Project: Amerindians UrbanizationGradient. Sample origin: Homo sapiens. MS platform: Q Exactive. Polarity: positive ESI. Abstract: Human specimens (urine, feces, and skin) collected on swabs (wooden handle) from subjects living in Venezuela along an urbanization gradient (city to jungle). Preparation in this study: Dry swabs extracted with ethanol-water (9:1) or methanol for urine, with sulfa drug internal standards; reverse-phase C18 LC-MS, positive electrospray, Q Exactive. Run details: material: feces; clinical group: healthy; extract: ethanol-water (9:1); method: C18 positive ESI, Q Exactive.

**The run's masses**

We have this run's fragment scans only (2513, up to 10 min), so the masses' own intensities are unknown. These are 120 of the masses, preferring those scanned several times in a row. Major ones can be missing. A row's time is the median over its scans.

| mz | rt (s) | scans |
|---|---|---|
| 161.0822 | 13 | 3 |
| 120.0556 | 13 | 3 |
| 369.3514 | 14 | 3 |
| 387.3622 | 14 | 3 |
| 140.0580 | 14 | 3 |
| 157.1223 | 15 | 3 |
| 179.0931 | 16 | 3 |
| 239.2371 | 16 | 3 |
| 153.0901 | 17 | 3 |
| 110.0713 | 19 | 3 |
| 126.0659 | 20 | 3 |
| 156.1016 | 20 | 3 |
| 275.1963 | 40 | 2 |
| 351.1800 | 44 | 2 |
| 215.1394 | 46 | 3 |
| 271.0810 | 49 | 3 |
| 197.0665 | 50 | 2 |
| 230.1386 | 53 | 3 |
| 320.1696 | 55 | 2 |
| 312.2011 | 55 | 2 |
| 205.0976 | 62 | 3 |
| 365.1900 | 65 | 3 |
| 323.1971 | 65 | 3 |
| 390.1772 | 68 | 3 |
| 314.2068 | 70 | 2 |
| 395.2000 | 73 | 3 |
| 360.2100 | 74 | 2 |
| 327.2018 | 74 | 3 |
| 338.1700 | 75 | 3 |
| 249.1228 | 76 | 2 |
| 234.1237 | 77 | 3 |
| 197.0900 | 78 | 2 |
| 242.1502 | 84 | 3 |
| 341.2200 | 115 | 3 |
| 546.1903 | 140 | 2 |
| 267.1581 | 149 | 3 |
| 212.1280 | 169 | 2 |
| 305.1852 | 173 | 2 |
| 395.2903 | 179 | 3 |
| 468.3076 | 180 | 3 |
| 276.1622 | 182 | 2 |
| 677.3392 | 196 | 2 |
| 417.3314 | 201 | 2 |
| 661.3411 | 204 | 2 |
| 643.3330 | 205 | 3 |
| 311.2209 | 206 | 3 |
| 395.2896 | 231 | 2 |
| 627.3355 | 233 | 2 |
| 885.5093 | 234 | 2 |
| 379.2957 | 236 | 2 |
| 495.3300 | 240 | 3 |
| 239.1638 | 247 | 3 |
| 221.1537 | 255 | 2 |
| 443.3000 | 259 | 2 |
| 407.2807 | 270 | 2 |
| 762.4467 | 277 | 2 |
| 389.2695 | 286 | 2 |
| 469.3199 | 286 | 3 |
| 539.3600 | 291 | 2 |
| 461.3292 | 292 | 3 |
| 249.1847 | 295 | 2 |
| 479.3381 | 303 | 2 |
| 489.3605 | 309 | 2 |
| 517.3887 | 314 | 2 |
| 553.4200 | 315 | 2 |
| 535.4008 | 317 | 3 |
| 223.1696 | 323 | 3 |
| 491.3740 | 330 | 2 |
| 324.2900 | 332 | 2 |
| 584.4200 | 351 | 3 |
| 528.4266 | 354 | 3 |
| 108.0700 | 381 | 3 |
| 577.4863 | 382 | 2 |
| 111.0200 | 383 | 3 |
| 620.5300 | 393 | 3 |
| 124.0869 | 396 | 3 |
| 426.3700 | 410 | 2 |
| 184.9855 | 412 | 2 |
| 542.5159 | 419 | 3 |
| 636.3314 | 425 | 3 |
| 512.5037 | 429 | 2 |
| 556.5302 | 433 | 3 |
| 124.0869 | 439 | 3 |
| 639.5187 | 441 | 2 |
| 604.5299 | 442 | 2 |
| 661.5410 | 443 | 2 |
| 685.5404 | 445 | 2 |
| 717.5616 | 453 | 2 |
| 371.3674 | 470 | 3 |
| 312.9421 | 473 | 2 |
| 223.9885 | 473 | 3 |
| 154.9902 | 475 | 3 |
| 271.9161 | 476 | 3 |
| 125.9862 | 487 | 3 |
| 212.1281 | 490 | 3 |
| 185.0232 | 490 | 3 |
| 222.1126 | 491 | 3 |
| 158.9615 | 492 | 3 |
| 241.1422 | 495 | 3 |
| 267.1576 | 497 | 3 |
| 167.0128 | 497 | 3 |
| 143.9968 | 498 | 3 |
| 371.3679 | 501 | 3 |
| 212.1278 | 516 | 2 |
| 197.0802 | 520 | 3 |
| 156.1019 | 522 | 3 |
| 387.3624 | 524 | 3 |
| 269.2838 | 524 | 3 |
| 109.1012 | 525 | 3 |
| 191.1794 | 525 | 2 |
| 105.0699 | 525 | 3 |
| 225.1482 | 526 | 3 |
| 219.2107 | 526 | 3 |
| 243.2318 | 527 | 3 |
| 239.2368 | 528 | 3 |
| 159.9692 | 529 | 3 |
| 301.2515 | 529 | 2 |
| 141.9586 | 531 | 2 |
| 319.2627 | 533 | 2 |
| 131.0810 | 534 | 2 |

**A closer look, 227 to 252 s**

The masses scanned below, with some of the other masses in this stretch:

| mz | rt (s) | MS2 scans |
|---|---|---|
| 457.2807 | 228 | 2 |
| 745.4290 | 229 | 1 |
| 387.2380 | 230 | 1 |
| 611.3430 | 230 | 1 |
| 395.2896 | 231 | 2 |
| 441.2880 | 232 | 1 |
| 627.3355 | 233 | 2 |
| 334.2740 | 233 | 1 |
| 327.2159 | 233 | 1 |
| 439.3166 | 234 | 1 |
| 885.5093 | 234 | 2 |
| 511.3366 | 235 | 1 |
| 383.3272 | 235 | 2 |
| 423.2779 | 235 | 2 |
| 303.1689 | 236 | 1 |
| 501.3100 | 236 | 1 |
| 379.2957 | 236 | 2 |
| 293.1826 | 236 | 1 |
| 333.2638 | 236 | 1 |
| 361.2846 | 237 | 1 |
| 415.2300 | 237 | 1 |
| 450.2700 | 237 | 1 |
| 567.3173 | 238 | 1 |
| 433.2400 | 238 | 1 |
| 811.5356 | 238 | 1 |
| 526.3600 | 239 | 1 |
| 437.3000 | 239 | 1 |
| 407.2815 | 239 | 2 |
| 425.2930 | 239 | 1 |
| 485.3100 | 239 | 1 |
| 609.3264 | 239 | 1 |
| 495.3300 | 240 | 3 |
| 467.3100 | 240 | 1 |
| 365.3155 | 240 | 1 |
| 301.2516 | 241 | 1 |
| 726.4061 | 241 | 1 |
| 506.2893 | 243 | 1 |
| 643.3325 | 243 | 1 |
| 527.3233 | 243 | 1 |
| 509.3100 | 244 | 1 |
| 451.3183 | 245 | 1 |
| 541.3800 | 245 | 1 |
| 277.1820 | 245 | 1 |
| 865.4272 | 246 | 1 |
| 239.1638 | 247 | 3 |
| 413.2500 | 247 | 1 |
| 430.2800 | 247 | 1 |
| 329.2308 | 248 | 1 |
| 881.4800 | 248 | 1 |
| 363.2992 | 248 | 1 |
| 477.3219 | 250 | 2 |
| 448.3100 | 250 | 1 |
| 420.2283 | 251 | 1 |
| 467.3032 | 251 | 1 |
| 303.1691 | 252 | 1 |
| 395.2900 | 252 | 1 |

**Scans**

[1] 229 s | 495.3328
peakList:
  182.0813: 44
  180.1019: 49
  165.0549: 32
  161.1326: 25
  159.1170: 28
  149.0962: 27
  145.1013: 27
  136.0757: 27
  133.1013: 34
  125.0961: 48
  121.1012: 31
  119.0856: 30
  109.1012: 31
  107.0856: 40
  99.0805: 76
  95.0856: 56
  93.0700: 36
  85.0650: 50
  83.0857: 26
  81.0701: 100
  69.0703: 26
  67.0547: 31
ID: The ion is C28H47O7+.
Peak assignments:
- m/z 67.0547 C5H7+
- m/z 69.0703 C5H9+
- m/z 81.0701 C6H9+
- m/z 83.0857 C6H11+
- m/z 85.0650 C5H9O+
- m/z 93.0700 C7H9+
- m/z 95.0856 C7H11+
- m/z 99.0805 C6H11O+
- m/z 107.0856 C8H11+
- m/z 109.1012 C8H13+
- m/z 119.0856 C9H11+
- m/z 125.0961 C8H13O+
- m/z 145.1013 C11H13+
- m/z 149.0962 C10H13O+
- m/z 159.1170 C12H15+
- m/z 161.1326 C12H17+
- m/z 165.0549 C9H9O3+
Ranked candidates for C28H46O7 [M+H]+:
- 0.10 Pladienolide A, CCC(O)C(C)C1OC1CC(C)C=CC=C(C)C1OC(=O)CC(O)CCC(C)(O)C(O)C=CC1C
- 0.07 CCC(O)C(C)C1OC1CC(C)C=CC=CC1OC(=O)C(C)C(O)CCC(C)(O)C(O)C=CC1C
- 0.04 CCC(O)C(C)C1OC1CC(C)(O)C=CC=C(C)C1OC(=O)CC(O)CCC(C)(O)CC=CC1C
- 0.03 CCC(O)C(C)C1OC1CC(C)C=CC=C(C)C1OC(=O)CC(O)CCC(C)(O)CCC(=O)C1C
- 0.76 other

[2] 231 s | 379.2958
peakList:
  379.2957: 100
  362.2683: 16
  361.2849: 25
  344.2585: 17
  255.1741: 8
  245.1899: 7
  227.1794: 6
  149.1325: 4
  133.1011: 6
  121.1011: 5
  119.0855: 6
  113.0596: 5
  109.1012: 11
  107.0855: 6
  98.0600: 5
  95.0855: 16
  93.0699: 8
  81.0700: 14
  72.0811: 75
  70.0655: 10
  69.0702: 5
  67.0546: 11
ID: Likely formula C22H38N2O3 ([M+H]+, ion C22H39N2O3+).
Peak assignments:
- m/z 67.0546 C5H7+
- m/z 69.0702 C5H9+
- m/z 70.0655 C4H8N+
- m/z 72.0811 C4H10N+
- m/z 81.0700 C6H9+
- m/z 93.0699 C7H9+
- m/z 95.0855 C7H11+
- m/z 98.0600 C5H8NO+
- m/z 107.0855 C8H11+
- m/z 109.1012 C8H13+
- m/z 113.0596 C6H9O2+
- m/z 119.0855 C9H11+
- m/z 149.1325 C11H17+
- m/z 245.1899 C17H25O+
- m/z 344.2585 C22H34NO2+ (loss of H2O + NH3)
- m/z 361.2849 C22H37N2O2+ (loss of H2O)
- m/z 362.2683 C22H36NO3+ (loss of NH3)
- m/z 379.2957 precursor

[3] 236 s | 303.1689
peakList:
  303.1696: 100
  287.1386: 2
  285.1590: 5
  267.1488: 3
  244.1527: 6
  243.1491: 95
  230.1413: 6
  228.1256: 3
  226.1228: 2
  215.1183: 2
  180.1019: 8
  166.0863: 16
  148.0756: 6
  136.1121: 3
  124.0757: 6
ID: Tentatively CCC1=C(C)C(=O)NC1=Cc1[nH]c(C)c(CCC(=O)O)c1C or a related isomer (C17H22N2O3, [M+H]+). Likely class: Tetrapyrroles and derivatives.
Peak assignments:
- m/z 124.0757 C7H10NO+
- m/z 148.0756 C9H10NO+
- m/z 166.0863 C9H12NO2+
- m/z 180.1019 C10H14NO2+
- m/z 243.1491 C15H19N2O+ (loss of C2H4O2)
- m/z 285.1590 C17H21N2O2+ (loss of H2O)
- m/z 303.1696 precursor
Ranked candidates for C17H22N2O3 [M+H]+:
- 0.29 CCC1=C(C)C(=O)NC1=Cc1[nH]c(C)c(CCC(=O)O)c1C
- 0.05 CCC1=C(CC)C(=Cc2[nH]cc(CCC(=O)O)c2C)NC1=O
- 0.04 CCC1=C(C)C(=O)NC1=Cc1cc(C)c(CCCC(=O)O)[nH]1
- 0.62 other

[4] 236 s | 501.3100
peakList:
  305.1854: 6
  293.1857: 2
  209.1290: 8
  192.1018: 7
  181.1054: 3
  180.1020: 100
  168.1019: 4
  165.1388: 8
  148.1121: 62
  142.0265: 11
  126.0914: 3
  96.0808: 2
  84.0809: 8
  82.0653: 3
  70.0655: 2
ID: Low-mass fragments fit 165.1388 C10H17N2+, 148.1121 C10H14N+, 84.0809 C5H10N+. Ranked ion formulas (unconfirmed): C32H41N2O3+ 0.13.

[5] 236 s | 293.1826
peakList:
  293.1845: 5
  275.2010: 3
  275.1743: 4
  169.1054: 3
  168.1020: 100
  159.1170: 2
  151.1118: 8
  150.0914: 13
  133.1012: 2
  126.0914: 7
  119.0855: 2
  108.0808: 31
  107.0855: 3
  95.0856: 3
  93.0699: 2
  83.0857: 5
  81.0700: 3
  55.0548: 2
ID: Tentative composition C11H25N4O5+. May be an in-source fragment.
Peak assignments:
- m/z 83.0857 C6H11+
- m/z 108.0808 C7H10N+
- m/z 126.0914 C7H12NO+
- m/z 150.0914 C9H12NO+
- m/z 168.1020 C9H14NO2+
- m/z 293.1845 precursor

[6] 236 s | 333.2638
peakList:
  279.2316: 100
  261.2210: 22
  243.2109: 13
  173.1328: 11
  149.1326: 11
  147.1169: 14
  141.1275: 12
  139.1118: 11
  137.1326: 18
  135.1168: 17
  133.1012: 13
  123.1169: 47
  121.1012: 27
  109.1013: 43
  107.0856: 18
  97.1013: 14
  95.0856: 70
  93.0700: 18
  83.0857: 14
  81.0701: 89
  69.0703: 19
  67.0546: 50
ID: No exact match. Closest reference: 13,14-dihydro Prostaglandin F1-alpha, CCCCCC(O)CCC1C(O)CC(O)C1CCCCCCC(=O)O ([M+H]+ 359.2792), shifted by -26.0157 (-C2H2). Likely C18H36O5, observed as [M+H]+. Likely change: C2H2 fewer. The scaffold is a hypothesis.
Peak assignments:
- m/z 67.0546 C5H7+
- m/z 69.0703 C5H9+
- m/z 81.0701 C6H9+
- m/z 83.0857 C6H11+
- m/z 93.0700 C7H9+
- m/z 95.0856 C7H11+
- m/z 97.1013 C7H13+
- m/z 107.0856 C8H11+
- m/z 109.1013 C8H13+
- m/z 123.1169 C9H15+
- m/z 135.1168 C10H15+
- m/z 137.1326 C10H17+
- m/z 147.1169 C11H15+
- m/z 149.1326 C11H17+
- m/z 173.1328 C13H17+
- m/z 243.2109 C18H27+
- m/z 261.2210 C18H29O+
- m/z 279.2316 C18H31O2+ (loss of 3 H2O)

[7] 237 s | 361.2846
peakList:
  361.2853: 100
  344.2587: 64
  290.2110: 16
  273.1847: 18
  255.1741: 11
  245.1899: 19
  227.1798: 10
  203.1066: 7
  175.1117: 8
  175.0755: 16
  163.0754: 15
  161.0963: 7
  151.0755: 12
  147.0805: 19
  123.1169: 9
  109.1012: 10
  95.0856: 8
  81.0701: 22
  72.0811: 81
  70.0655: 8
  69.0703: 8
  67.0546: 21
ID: Elutes with scan 2, and together they fit one molecule, C22H38N2O3, as [M+H]+ there and [M+H-H2O]+ here. So this ion is probably C22H37N2O2+.
Peak assignments:
- m/z 67.0546 C5H7+
- m/z 69.0703 C5H9+
- m/z 70.0655 C4H8N+
- m/z 72.0811 C4H10N+
- m/z 81.0701 C6H9+
- m/z 95.0856 C7H11+
- m/z 109.1012 C8H13+
- m/z 123.1169 C9H15+
- m/z 147.0805 C10H11O+
- m/z 151.0755 C9H11O2+
- m/z 161.0963 C11H13O+
- m/z 163.0754 C10H11O2+
- m/z 175.0755 C11H11O2+
- m/z 175.1117 C12H15O+
- m/z 203.1066 C13H15O2+
- m/z 227.1798 C17H23+
- m/z 245.1899 C17H25O+
- m/z 273.1847 C18H25O2+ (loss of C4H12N2)
- m/z 290.2110 C18H28NO2+ (loss of C4H9N)
- m/z 344.2587 C22H34NO2+ (loss of NH3)
- m/z 361.2853 precursor

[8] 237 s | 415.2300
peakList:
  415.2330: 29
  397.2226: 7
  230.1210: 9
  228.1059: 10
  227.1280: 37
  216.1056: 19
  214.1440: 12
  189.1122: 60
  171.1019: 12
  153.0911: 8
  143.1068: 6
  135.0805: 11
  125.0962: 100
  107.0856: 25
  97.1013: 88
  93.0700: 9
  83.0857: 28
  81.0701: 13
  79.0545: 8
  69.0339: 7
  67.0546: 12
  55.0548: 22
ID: The ion is C21H35O8+.
Peak assignments:
- m/z 55.0548 C4H7+
- m/z 67.0546 C5H7+
- m/z 69.0339 C4H5O+
- m/z 79.0545 C6H7+
- m/z 81.0701 C6H9+
- m/z 83.0857 C6H11+
- m/z 93.0700 C7H9+
- m/z 97.1013 C7H13+
- m/z 107.0856 C8H11+
- m/z 125.0962 C8H13O+
- m/z 135.0805 C9H11O+
- m/z 143.1068 C8H15O2+
- m/z 153.0911 C9H13O2+
- m/z 171.1019 C9H15O3+
- m/z 189.1122 C9H17O4+
- m/z 227.1280 C12H19O4+
- m/z 397.2226 C21H33O7+ (loss of H2O)
- m/z 415.2330 precursor

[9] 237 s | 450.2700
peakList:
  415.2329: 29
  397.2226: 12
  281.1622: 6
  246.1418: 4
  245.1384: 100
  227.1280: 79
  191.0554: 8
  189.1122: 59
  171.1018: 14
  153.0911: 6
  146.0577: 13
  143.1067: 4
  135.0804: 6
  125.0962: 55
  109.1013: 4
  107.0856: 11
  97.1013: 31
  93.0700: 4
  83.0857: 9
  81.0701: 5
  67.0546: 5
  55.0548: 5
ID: Tentative composition C21H40NO9+.
Peak assignments:
- m/z 55.0548 C4H7+
- m/z 67.0546 C5H7+
- m/z 81.0701 C6H9+
- m/z 83.0857 C6H11+
- m/z 97.1013 C7H13+
- m/z 107.0856 C8H11+
- m/z 109.1013 C8H13+
- m/z 125.0962 C8H13O+
- m/z 135.0804 C9H11O+
- m/z 143.1067 C8H15O2+
- m/z 153.0911 C9H13O2+
- m/z 171.1018 C9H15O3+
- m/z 189.1122 C9H17O4+
- m/z 191.0554 C7H11O6+
- m/z 227.1280 C12H19O4+
- m/z 245.1384 C12H21O5+
- m/z 397.2226 C21H33O7+ (loss of 2 H2O + NH3)
- m/z 415.2329 C21H35O8+ (loss of H2O + NH3)

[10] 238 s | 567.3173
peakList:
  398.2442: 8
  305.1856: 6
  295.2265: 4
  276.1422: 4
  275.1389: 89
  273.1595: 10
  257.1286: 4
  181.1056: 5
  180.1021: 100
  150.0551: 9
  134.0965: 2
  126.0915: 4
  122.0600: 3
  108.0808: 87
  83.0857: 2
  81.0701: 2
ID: Tentative composition C30H47O10+. This scan alone may not settle the call. Much of the strong signal is not assigned to this ion.

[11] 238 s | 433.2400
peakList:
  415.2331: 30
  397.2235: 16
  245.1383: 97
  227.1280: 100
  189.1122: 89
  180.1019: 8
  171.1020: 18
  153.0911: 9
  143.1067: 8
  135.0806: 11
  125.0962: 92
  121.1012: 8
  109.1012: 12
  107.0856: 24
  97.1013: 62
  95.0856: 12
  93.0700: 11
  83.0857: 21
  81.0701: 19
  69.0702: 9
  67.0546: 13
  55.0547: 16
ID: Tentative composition C21H37O9+.
Peak assignments:
- m/z 55.0547 C4H7+
- m/z 67.0546 C5H7+
- m/z 69.0702 C5H9+
- m/z 81.0701 C6H9+
- m/z 83.0857 C6H11+
- m/z 93.0700 C7H9+
- m/z 95.0856 C7H11+
- m/z 97.1013 C7H13+
- m/z 107.0856 C8H11+
- m/z 109.1012 C8H13+
- m/z 125.0962 C8H13O+
- m/z 135.0806 C9H11O+
- m/z 143.1067 C8H15O2+
- m/z 153.0911 C9H13O2+
- m/z 171.1020 C9H15O3+
- m/z 189.1122 C9H17O4+
- m/z 227.1280 C12H19O4+
- m/z 245.1383 C12H21O5+
- m/z 397.2235 C21H33O7+ (loss of 2 H2O)
- m/z 415.2331 C21H35O8+ (loss of H2O)

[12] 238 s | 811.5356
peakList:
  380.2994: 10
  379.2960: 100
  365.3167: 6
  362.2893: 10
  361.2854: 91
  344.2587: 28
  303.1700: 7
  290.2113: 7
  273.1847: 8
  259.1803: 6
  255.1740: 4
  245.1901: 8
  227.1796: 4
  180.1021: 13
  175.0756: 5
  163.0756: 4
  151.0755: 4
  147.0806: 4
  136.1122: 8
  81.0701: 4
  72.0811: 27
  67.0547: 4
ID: Low-mass fragments fit 136.1122 C9H14N+, 72.0811 C4H10N+.

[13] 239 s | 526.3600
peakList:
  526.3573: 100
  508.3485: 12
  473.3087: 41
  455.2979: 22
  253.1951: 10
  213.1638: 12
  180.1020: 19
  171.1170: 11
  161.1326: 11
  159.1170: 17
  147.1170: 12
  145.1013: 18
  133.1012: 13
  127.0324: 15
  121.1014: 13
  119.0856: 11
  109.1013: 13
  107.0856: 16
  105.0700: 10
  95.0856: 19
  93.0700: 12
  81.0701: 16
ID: Mass differences fit H2O to 508.3485. Ranked ion formulas (unconfirmed): C25H52NO10+ 0.60. Assuming C25H52NO10+: assigned ions: 508.3485 C25H50NO9+, 473.3087 C25H45O8+, 455.2979 C25H43O7+, 253.1951 C19H25+, 213.1638 C16H21+, 180.1020 C10H14NO2+, 171.1170 C13H15+, 161.1326 C12H17+, 159.1170 C12H15+, 147.1170 C11H15+, 145.1013 C11H13+, 119.0856 C9H11+, 109.1013 C8H13+, 107.0856 C8H11+, 105.0700 C8H9+, 95.0856 C7H11+, 93.0700 C7H9+, 81.0701 C6H9+.

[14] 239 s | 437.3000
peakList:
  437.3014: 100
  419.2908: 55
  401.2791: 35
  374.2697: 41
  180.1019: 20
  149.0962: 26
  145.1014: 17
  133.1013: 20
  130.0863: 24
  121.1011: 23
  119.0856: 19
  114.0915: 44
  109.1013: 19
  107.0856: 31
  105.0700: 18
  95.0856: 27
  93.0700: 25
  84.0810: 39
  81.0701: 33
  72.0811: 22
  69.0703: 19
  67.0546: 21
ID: Likely formula C24H40N2O5 ([M+H]+, ion C24H41N2O5+).
Peak assignments:
- m/z 67.0546 C5H7+
- m/z 69.0703 C5H9+
- m/z 72.0811 C4H10N+
- m/z 81.0701 C6H9+
- m/z 84.0810 C5H10N+
- m/z 93.0700 C7H9+
- m/z 95.0856 C7H11+
- m/z 105.0700 C8H9+
- m/z 107.0856 C8H11+
- m/z 109.1013 C8H13+
- m/z 114.0915 C6H12NO+
- m/z 119.0856 C9H11+
- m/z 130.0863 C6H12NO2+
- m/z 145.1014 C11H13+
- m/z 149.0962 C10H13O+
- m/z 180.1019 C10H14NO2+
- m/z 374.2697 C23H36NO3+ (loss of CH5NO2)
- m/z 401.2791 C24H37N2O3+ (loss of 2 H2O)
- m/z 419.2908 C24H39N2O4+ (loss of H2O)
- m/z 437.3014 precursor

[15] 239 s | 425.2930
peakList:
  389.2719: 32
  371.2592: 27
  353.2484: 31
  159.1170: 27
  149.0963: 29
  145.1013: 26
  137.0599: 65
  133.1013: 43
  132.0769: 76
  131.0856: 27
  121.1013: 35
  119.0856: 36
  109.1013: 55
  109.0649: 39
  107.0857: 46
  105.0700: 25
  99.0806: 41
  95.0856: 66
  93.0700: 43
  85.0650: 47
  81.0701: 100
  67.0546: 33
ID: Mass differences fit 2 H2O to 389.2719. Low-mass fragments fit 159.1170 C12H15+, 145.1013 C11H13+, 131.0856 C10H11+, 119.0856 C9H11+, 109.1013 C8H13+, 107.0857 C8H11+, 105.0700 C8H9+, 95.0856 C7H11+, 93.0700 C7H9+, 81.0701 C6H9+, 67.0546 C5H7+.

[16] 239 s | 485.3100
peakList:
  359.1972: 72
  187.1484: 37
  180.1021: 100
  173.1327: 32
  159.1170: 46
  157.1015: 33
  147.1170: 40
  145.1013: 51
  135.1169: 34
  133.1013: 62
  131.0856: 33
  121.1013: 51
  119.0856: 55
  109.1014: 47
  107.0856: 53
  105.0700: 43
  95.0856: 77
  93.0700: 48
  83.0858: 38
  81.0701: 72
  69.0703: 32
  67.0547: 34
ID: Low-mass fragments fit 173.1327 C13H17+, 159.1170 C12H15+, 157.1015 C12H13+, 147.1170 C11H15+, 145.1013 C11H13+, 135.1169 C10H15+, 131.0856 C10H11+, 119.0856 C9H11+, 109.1014 C8H13+, 107.0856 C8H11+, 105.0700 C8H9+, 95.0856 C7H11+, 93.0700 C7H9+, 83.0858 C6H11+, 81.0701 C6H9+, 69.0703 C5H9+, 67.0547 C5H7+.

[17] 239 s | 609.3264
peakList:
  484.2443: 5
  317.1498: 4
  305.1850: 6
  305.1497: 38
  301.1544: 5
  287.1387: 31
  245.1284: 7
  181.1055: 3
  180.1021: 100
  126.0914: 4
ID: Likely formula C33H44N4O7 ([M+H]+, ion C33H45N4O7+). Likely class: Tetrapyrroles and derivatives.
Peak assignments:
- m/z 180.1021 C10H14NO2+
- m/z 245.1284 C14H17N2O2+
- m/z 287.1387 C16H19N2O3+
- m/z 301.1544 C17H21N2O3+
- m/z 305.1497 C16H21N2O4+
- m/z 305.1850 C17H25N2O3+
- m/z 317.1498 C17H21N2O4+
- m/z 484.2443 C26H34N3O6+
Ranked candidates for C33H44N4O7 [M+H]+:
- 0.13 CCC1=C(C)C(Cc2[nH]c(Cc3[nH]c(CC4NC(=O)C(C)=C4CCO)c(C)c3CCC(=O)O)c(CCC(=O)O)c2C)NC1=O
- 0.87 other

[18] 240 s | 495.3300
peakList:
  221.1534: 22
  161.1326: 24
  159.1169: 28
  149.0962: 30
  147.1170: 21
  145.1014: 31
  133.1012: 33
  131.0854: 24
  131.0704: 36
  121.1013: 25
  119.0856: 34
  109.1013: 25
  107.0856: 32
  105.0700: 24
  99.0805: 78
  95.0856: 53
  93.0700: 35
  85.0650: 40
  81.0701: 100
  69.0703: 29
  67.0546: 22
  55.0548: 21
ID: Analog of Ecdysterone (CC(C)(O)CCC(O)C(C)(O)C1CCC2(O)C3=CC(=O)C4CC(O)C(O)CC4(C)C3CCC12C); mass difference +14.0157, +CH2. So [M+H]+ of C28H46O7. Treat the relationship as a lead only.
Peak assignments:
- m/z 55.0548 C4H7+
- m/z 67.0546 C5H7+
- m/z 69.0703 C5H9+
- m/z 81.0701 C6H9+
- m/z 93.0700 C7H9+
- m/z 95.0856 C7H11+
- m/z 99.0805 C6H11O+
- m/z 105.0700 C8H9+
- m/z 107.0856 C8H11+
- m/z 109.1013 C8H13+
- m/z 119.0856 C9H11+
- m/z 131.0854 C10H11+
- m/z 145.1014 C11H13+
- m/z 147.1170 C11H15+
- m/z 149.0962 C10H13O+
- m/z 159.1169 C12H15+
- m/z 161.1326 C12H17+

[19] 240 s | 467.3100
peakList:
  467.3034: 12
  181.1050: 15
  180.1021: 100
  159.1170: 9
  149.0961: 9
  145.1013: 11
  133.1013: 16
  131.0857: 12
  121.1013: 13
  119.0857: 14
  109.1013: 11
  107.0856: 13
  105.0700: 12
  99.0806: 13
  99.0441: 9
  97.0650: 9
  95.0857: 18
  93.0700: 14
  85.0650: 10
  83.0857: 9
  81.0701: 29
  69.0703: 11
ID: Low-mass fragments fit 159.1170 C12H15+, 145.1013 C11H13+, 131.0857 C10H11+, 119.0857 C9H11+, 109.1013 C8H13+, 107.0856 C8H11+, 105.0700 C8H9+, 95.0857 C7H11+, 93.0700 C7H9+, 83.0857 C6H11+, 81.0701 C6H9+, 69.0703 C5H9+. Ranked ion formulas (unconfirmed): C25H43N2O6+ 0.44.

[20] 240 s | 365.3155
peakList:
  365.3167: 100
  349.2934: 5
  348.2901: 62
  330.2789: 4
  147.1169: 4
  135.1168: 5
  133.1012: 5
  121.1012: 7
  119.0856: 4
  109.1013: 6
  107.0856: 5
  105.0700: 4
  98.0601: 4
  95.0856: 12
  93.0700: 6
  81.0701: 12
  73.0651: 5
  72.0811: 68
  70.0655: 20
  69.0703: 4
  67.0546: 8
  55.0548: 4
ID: The ion is C22H41N2O2+.
Peak assignments:
- m/z 55.0548 C4H7+
- m/z 67.0546 C5H7+
- m/z 69.0703 C5H9+
- m/z 70.0655 C4H8N+
- m/z 72.0811 C4H10N+
- m/z 73.0651 C4H9O+
- m/z 81.0701 C6H9+
- m/z 93.0700 C7H9+
- m/z 95.0856 C7H11+
- m/z 98.0601 C5H8NO+
- m/z 105.0700 C8H9+
- m/z 107.0856 C8H11+
- m/z 109.1013 C8H13+
- m/z 119.0856 C9H11+
- m/z 135.1168 C10H15+
- m/z 147.1169 C11H15+
- m/z 330.2789 C22H36NO+ (loss of H2O + NH3)
- m/z 348.2901 C22H38NO2+ (loss of NH3)
- m/z 365.3167 precursor

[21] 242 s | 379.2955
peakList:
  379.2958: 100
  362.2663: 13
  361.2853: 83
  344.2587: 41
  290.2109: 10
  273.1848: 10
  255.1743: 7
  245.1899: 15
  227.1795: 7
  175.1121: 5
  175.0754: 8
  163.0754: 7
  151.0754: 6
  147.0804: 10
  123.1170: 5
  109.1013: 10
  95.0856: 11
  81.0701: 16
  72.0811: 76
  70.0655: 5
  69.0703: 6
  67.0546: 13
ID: Tentative composition C22H39N2O3+.
Peak assignments:
- m/z 67.0546 C5H7+
- m/z 69.0703 C5H9+
- m/z 70.0655 C4H8N+
- m/z 72.0811 C4H10N+
- m/z 81.0701 C6H9+
- m/z 95.0856 C7H11+
- m/z 109.1013 C8H13+
- m/z 123.1170 C9H15+
- m/z 147.0804 C10H11O+
- m/z 151.0754 C9H11O2+
- m/z 163.0754 C10H11O2+
- m/z 175.0754 C11H11O2+
- m/z 175.1121 C12H15O+
- m/z 245.1899 C17H25O+
- m/z 290.2109 C18H28NO2+ (loss of C4H11NO)
- m/z 344.2587 C22H34NO2+ (loss of H2O + NH3)
- m/z 361.2853 C22H37N2O2+ (loss of H2O)
- m/z 379.2958 precursor

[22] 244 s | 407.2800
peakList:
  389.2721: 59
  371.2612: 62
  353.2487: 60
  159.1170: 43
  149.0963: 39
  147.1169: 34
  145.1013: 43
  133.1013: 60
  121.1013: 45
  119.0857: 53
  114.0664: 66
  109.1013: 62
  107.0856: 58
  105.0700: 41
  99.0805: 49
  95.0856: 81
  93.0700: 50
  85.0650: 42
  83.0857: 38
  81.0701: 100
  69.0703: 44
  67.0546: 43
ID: Likely formula C24H38O5 ([M+H]+, ion C24H39O5+). Likely class: Steroids and steroid derivatives. This scan alone may not settle the call.
Peak assignments:
- m/z 67.0546 C5H7+
- m/z 69.0703 C5H9+
- m/z 81.0701 C6H9+
- m/z 83.0857 C6H11+
- m/z 85.0650 C5H9O+
- m/z 93.0700 C7H9+
- m/z 95.0856 C7H11+
- m/z 99.0805 C6H11O+
- m/z 105.0700 C8H9+
- m/z 107.0856 C8H11+
- m/z 109.1013 C8H13+
- m/z 119.0857 C9H11+
- m/z 145.1013 C11H13+
- m/z 147.1169 C11H15+
- m/z 149.0963 C10H13O+
- m/z 159.1170 C12H15+
- m/z 353.2487 C24H33O2+ (loss of 3 H2O)
Ranked candidates for C24H38O5 [M+H]+:
- 0.13 CC(CCC(=O)O)C1CCC2C3C(=O)C(O)C4CC(O)CCC4(C)C3CCC12C
- 0.05 3alpha,12beta-Dihydroxy-11-oxo-5beta-cholan-24-oic Acid, CC(CCC(=O)O)C1CCC2C3CCC4CC(O)CCC4(C)C3C(=O)C(O)C12C
- 0.04 7-Ketodeoxycholic acid, CC(CCC(=O)O)C1CCC2C3C(=O)CC4CC(O)CCC4(C)C3CC(O)C12C
- 0.04 CC(CCC(=O)O)C1CCC2C3CCC4CC(O)CCC4(C)C3CC(=O)OC12C
- 0.74 other

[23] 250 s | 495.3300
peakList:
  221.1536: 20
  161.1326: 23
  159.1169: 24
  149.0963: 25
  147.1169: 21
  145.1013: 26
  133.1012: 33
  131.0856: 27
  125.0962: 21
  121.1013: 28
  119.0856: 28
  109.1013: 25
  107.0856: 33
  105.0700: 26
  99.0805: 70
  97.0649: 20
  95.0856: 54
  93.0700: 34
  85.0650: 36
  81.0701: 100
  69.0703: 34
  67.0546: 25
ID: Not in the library, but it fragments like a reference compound (CC(CC(O)C(C)(O)C1CCC2(O)C3=CC(=O)C4CC(O)C(O)CC4(C)C3CCC12C)C(C)(O)CO) offset by -15.9949 = -O. That gives C28H46O7 ([M+H]+). The scaffold is a hypothesis.
Peak assignments:
- m/z 67.0546 C5H7+
- m/z 69.0703 C5H9+
- m/z 81.0701 C6H9+
- m/z 85.0650 C5H9O+
- m/z 93.0700 C7H9+
- m/z 95.0856 C7H11+
- m/z 99.0805 C6H11O+
- m/z 105.0700 C8H9+
- m/z 107.0856 C8H11+
- m/z 109.1013 C8H13+
- m/z 119.0856 C9H11+
- m/z 125.0962 C8H13O+
- m/z 131.0856 C10H11+
- m/z 145.1013 C11H13+
- m/z 149.0963 C10H13O+
- m/z 159.1169 C12H15+

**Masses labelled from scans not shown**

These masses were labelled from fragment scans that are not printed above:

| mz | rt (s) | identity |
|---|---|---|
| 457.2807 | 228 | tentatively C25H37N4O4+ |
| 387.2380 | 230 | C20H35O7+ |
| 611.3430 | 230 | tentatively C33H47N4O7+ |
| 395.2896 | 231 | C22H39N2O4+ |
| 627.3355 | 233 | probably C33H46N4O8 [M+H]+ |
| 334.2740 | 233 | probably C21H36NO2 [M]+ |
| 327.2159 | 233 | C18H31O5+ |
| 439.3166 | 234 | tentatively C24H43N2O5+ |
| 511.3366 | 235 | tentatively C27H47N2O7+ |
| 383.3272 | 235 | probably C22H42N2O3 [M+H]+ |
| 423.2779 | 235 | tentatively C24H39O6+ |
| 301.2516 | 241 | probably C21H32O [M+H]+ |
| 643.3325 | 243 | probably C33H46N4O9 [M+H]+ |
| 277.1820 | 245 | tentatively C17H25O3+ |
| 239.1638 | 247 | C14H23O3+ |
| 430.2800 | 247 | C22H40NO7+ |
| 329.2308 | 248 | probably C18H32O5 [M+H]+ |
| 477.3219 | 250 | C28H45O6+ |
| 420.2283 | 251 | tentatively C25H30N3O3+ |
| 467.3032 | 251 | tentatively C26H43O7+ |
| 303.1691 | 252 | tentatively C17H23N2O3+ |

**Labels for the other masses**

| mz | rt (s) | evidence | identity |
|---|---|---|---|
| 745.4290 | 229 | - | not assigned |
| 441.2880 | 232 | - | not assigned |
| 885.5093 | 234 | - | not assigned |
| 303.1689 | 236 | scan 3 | tentatively CCC1=C(C)C(=O)NC1=Cc1[nH]c(C)c(CCC(=O)O)c1C or an isomer, C17H22N2O3 [M+H]+ |
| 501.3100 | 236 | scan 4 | not assigned |
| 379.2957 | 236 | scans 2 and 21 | probably C22H38N2O3 [M+H]+ |
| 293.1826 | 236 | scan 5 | tentatively C11H25N4O5+ |
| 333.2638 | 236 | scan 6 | probably C18H36O5 [M+H]+ |
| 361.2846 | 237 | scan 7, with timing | probably [M+H-H2O]+ of the molecule that gives 379.2957 (C22H38N2O3) |
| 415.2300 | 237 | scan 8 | C21H35O8+ |
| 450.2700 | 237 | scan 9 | tentatively C21H40NO9+ |
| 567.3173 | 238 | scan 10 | tentatively C30H47O10+ (the spectrum may be mixed) |
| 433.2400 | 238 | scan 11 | tentatively C21H37O9+ |
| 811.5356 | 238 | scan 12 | not assigned |
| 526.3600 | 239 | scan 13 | not assigned |
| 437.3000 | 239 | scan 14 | probably C24H40N2O5 [M+H]+ |
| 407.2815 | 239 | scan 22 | probably C24H38O5 [M+H]+ |
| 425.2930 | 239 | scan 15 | not assigned |
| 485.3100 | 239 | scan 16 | not assigned |
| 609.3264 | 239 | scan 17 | probably C33H44N4O7 [M+H]+ |
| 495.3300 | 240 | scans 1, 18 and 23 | probably C28H46O7 [M+H]+ |
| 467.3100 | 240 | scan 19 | not assigned |
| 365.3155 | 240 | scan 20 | C22H41N2O2+ |
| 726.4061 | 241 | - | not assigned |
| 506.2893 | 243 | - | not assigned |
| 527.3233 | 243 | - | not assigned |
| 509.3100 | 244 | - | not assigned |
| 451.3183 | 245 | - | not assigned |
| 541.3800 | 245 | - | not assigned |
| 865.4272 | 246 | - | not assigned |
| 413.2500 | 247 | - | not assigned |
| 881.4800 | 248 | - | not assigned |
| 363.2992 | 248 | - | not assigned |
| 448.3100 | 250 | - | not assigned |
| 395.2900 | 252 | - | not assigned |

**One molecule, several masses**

- At 236 s, 2 masses probably come from one molecule, C22H38N2O3: 379.2957 [M+H]+ and 361.2846 [M+H-H2O]+.